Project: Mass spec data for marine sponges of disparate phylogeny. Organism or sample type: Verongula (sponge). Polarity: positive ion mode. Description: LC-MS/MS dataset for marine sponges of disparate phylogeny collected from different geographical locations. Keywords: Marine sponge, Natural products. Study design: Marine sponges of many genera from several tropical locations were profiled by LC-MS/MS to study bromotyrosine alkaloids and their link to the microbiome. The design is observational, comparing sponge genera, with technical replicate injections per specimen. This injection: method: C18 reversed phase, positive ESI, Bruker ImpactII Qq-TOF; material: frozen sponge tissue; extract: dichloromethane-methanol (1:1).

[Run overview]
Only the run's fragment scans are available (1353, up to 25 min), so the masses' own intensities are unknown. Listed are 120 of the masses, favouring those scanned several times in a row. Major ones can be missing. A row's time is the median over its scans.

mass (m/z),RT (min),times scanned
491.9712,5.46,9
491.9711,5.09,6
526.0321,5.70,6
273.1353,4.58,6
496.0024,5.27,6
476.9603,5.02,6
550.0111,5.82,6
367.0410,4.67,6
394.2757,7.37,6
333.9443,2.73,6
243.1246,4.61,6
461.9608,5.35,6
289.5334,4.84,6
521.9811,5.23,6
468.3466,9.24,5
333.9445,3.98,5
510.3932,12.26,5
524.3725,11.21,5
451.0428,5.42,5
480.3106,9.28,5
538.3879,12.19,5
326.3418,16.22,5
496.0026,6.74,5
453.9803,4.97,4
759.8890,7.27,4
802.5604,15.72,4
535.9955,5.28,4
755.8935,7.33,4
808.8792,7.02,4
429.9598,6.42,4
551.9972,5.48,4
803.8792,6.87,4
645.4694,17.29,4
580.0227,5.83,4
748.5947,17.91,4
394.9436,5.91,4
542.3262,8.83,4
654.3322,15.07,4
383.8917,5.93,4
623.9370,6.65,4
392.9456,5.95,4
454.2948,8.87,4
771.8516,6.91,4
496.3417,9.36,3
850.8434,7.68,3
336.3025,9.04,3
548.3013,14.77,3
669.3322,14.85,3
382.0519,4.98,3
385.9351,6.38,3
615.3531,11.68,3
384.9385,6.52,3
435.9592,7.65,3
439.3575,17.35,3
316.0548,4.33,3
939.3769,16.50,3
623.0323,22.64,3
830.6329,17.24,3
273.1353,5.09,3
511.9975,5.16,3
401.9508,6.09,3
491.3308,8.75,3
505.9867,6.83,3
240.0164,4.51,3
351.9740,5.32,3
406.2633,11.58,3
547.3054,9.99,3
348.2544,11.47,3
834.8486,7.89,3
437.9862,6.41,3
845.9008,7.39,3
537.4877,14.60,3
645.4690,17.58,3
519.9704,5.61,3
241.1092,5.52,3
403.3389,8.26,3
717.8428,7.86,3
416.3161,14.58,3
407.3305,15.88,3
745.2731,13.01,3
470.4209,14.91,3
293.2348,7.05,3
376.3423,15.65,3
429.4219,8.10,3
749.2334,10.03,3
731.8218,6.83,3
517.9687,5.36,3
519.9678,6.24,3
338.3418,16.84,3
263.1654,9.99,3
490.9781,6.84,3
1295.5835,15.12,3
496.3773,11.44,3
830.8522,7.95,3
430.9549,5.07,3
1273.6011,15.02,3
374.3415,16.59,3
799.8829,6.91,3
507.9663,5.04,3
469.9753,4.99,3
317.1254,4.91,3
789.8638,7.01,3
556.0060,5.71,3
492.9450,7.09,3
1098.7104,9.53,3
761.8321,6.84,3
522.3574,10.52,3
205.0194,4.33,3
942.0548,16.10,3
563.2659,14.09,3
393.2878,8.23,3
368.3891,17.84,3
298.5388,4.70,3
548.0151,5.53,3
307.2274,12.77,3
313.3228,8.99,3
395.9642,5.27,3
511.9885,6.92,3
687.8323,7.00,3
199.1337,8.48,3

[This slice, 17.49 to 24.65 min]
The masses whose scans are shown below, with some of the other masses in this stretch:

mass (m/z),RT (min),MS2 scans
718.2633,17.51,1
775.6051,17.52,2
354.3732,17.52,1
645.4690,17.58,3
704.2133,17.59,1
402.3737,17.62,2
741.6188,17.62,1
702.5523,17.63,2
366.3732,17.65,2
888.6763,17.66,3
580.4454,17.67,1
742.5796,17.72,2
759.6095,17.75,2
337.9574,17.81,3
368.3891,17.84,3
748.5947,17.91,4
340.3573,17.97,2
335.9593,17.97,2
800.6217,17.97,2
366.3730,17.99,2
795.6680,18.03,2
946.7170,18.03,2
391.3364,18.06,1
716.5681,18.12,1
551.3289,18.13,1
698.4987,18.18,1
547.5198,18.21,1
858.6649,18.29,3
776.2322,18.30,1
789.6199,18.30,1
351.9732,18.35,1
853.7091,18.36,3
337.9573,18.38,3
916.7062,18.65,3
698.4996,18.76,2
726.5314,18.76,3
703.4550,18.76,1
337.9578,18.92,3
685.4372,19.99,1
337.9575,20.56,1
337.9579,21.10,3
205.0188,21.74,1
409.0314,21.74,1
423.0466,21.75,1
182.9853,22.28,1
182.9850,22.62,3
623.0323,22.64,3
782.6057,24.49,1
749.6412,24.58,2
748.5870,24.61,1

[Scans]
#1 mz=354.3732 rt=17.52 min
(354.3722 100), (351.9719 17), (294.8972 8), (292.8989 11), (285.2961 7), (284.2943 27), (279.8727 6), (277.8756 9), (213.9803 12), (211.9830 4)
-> C23H48NO+; most likely C23H47NO as [M+H]+. No structure assigned.

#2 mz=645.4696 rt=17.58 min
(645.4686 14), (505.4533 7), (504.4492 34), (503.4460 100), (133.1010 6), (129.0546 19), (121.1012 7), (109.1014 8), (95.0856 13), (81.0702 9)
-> Fragments: 129.0546 C6H9O3+, 95.0856 C7H11+, 81.0702 C6H9+. Ion formula probably C37H66NaO7+.

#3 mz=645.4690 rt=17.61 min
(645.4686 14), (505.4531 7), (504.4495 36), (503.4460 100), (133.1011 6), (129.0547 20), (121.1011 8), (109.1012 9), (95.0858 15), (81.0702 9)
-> Fragment formulas: 133.1011 C10H13+, 129.0547 C6H9O3+, 121.1011 C9H13+, 109.1012 C8H13+, 95.0858 C7H11+, 81.0702 C6H9+. Ion formula probably C37H66NaO7+.

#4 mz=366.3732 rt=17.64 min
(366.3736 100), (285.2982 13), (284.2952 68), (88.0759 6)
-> [M+H]+ of C24H47NO; probably N-cyclohexyloctadecanamide, CCCCCCCCCCCCCCCCCC(=O)NC1CCCCC1 or a near isomer. Likely class: Fatty Acyls.

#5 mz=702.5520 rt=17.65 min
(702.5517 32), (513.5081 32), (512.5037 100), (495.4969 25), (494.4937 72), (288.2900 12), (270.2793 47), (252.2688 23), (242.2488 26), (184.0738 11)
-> Fragment formulas: 512.5037 C32H66NO3+, 494.4937 C32H64NO2+. Ion formula probably C39H76NO9+.

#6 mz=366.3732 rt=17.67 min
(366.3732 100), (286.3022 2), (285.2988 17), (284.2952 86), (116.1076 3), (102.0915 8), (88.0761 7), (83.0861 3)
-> Assigned product ions: 284.2952 C18H38NO+, 102.0915 C5H12NO+, 88.0761 C4H10NO+. [M+H]+ of C24H47NO; probably N-cyclohexyloctadecanamide, CCCCCCCCCCCCCCCCCC(=O)NC1CCCCC1 or a near isomer. Likely class: Fatty Acyls.

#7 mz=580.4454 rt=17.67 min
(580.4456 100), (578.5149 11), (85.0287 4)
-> Ion formula probably C34H59N3NaO3+. Another ion of the same compound would help confirm this.

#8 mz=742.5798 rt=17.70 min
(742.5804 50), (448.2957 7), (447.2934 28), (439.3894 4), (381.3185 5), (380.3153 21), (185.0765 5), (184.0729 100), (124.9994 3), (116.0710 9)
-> Assigned product ions: 380.3153 C23H42NO3+, 184.0729 C5H15NO4P+, 116.0710 C5H10NO2+. Lipid: PC O-34:3 (C42H80NO7P, [M+H]+). Sum composition; the individual chains are not resolved.

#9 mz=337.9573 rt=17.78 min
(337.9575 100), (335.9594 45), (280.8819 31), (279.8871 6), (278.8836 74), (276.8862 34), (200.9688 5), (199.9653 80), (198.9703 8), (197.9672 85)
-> Reads as inorganic or metal-containing ion.

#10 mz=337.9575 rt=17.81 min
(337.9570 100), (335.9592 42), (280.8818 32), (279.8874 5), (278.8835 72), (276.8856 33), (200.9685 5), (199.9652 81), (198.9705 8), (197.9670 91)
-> Reads as inorganic or metal-containing ion.

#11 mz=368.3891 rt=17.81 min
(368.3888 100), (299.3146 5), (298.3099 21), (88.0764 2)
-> Fragments: 298.3099 C19H40NO+, 88.0764 C4H10NO+. C24H50NO+; most likely C24H49NO as [M+H]+. No structure assigned. Likely class: Fatty Acyls.
Candidates for C24H49NO [M+H]+, with the chance of each: amylamine-C19:0, CCCCCCCCCCCCCCCCCCC(=O)NCCCCC 0.13 | CCCCCCCCCCCCCCCCCCC(=O)NCCC(C)C (in silico) 0.04 | CCCCCCCCCCCCCCCCCCC(=O)NCC(C)CC (in silico) 0.03 | none of these 0.80

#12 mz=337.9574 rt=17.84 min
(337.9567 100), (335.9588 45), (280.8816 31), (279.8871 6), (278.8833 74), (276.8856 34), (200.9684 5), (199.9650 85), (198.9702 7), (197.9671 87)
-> Reads as inorganic or metal-containing ion.

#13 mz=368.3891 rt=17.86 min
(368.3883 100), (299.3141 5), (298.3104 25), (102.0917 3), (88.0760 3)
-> C24H50NO+; most likely C24H49NO as [M+H]+. No structure assigned. Likely class: Fatty Acyls.
Candidates for C24H49NO [M+H]+, with the chance of each: amylamine-C19:0, CCCCCCCCCCCCCCCCCCC(=O)NCCCCC 0.13 | CCCCCCCCCCCCCCCCCCC(=O)NCCC(C)C (in silico) 0.04 | CCCCCCCCCCCCCCCCCCC(=O)NCC(C)CC (in silico) 0.03 | none of these 0.80

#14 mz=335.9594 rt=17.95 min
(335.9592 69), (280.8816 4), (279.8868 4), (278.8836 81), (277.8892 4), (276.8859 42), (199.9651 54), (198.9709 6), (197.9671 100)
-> Reads as inorganic or metal-containing ion.

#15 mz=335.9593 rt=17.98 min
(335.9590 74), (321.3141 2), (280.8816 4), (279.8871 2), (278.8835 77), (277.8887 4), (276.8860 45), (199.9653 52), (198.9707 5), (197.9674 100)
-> Reads as inorganic or metal-containing ion.

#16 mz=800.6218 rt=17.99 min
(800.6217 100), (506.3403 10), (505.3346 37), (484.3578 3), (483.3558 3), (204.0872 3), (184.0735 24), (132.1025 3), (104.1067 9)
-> Ion formula probably C45H87NO8P+. This scan alone may not settle the call.

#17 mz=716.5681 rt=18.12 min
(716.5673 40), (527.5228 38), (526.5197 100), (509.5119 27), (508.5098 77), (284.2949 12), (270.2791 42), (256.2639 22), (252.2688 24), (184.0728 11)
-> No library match. Tentative formulas, best first: C40H78NO9+, score 0.31.

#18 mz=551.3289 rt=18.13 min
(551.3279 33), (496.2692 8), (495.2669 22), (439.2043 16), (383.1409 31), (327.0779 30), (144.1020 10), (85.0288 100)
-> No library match. Formula: undetermined. Mass differences fit C4H8 to 495.2669. By mass alone: 85.0288 C4H5O2+.

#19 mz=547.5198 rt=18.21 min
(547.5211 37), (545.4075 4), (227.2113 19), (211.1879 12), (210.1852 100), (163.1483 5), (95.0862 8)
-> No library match. Tentative formulas, best first: C35H67N2O2+, score 0.54. Under C35H67N2O2+: assigned ions: 227.2113 C13H27N2O+, 210.1852 C13H24NO+.

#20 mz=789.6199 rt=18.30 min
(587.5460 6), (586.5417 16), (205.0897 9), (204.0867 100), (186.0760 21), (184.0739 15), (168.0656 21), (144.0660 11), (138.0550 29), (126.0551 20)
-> Fragments: 204.0867 C8H14NO5+, 186.0760 C8H12NO4+, 138.0550 C7H8NO2+. Ion formula probably C43H85N2O10+.
Candidates for C43H84N2O10 [M+H]+, with the chance of each: CCCCCCCCCCCCCCCCC(O)C(=O)NC(COC1OC(CO)C(O)C(O)C1NC(C)=O)C(O)C(O)CCCCCCCCCCC(C)C (in silico) 0.17 | none of these 0.83

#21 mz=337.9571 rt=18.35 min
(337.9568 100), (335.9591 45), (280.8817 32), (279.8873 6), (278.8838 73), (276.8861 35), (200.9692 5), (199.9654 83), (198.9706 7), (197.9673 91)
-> Reads as inorganic or metal-containing ion.

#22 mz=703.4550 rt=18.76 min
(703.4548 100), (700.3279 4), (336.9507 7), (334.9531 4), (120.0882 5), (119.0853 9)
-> Ion formula probably C42H64NaO7+. Another ion of the same compound would help confirm this.

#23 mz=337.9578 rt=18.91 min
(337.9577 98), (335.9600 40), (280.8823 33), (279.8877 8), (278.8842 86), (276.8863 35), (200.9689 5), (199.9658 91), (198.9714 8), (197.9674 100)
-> Reads as inorganic or metal-containing ion.

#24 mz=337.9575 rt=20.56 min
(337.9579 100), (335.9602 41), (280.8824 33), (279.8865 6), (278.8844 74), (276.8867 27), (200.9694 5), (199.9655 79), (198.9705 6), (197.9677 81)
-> Reads as inorganic or metal-containing ion.

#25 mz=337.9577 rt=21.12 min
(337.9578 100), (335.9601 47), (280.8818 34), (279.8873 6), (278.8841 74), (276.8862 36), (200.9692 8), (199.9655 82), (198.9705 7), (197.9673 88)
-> Reads as inorganic or metal-containing ion.

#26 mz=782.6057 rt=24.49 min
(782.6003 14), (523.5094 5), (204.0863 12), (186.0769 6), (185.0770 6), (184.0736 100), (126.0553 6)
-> Ion formula probably C45H85NO7P+. Likely class: Glycerophospholipids.

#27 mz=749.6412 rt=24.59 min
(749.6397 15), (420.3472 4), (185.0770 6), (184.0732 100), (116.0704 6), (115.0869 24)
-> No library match. Formula: undetermined. By mass alone: 116.0704 C5H10NO2+, 115.0869 C5H11N2O+.

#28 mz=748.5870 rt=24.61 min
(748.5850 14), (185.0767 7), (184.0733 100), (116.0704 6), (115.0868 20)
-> Fragments: 184.0733 C5H15NO4P+, 116.0704 C5H10NO2+. Ion formula probably C41H83NO8P+. Likely class: Glycerophospholipids.

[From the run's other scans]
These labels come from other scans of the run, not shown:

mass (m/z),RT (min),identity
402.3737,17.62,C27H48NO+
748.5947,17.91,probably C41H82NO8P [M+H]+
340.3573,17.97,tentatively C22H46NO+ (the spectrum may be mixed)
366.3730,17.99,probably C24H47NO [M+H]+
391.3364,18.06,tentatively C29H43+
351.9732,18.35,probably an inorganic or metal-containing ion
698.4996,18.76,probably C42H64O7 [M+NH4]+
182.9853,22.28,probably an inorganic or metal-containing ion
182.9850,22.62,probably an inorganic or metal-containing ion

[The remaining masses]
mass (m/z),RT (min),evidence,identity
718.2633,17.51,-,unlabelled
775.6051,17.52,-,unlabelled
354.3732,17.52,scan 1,probably C23H47NO [M+H]+
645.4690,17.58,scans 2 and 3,tentatively C37H66NaO7+
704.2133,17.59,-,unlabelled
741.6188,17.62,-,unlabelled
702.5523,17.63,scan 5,tentatively C39H76NO9+
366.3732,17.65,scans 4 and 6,"likely N-cyclohexyloctadecanamide or an isomer, C24H47NO [M+H]+, usually a lab contaminant"
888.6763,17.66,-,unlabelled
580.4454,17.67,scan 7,tentatively C34H59N3NaO3+
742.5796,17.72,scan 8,"PC O-34:3, C42H80NO7P [M+H]+"
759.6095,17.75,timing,probably [M+NH4]+ of the molecule that gives 742.5796 (PC O-34:3)
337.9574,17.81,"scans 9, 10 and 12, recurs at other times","probably an inorganic or metal-containing ion (perhaps background, or a peak's tail)"
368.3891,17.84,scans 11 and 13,probably C24H49NO [M+H]+
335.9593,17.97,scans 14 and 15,probably an inorganic or metal-containing ion
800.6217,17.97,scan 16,tentatively C45H87NO8P+
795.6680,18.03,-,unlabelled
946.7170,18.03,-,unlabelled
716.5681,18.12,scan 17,unlabelled
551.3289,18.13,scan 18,unlabelled
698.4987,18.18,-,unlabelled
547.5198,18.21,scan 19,unlabelled
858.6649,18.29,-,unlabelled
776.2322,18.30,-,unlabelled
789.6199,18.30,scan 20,tentatively C43H85N2O10+
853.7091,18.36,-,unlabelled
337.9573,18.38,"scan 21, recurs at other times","probably an inorganic or metal-containing ion (perhaps background, or a peak's tail)"
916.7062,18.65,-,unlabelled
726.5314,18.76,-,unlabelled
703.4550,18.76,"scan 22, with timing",probably [M+Na]+ of the molecule that gives 698.4996 (C42H64O7)
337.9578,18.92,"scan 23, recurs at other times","probably an inorganic or metal-containing ion (perhaps background, or a peak's tail)"
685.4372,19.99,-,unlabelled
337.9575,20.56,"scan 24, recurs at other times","probably an inorganic or metal-containing ion (perhaps background, or a peak's tail)"
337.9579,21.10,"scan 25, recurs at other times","probably an inorganic or metal-containing ion (perhaps background, or a peak's tail)"
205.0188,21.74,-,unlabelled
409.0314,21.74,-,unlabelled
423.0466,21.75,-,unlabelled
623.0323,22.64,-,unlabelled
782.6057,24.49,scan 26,tentatively C45H85NO7P+
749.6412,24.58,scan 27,unlabelled
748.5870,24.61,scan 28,tentatively C41H83NO8P+

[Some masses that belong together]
- At 17.72 min, 2 masses probably come from one molecule, PC O-34:3 (C42H80NO7P): 742.5796 [M+H]+ and 759.6095 [M+NH4]+.
- At 18.76 min, 2 masses probably come from one molecule, C42H64O7: 698.4996 [M+NH4]+ and 703.4550 [M+Na]+.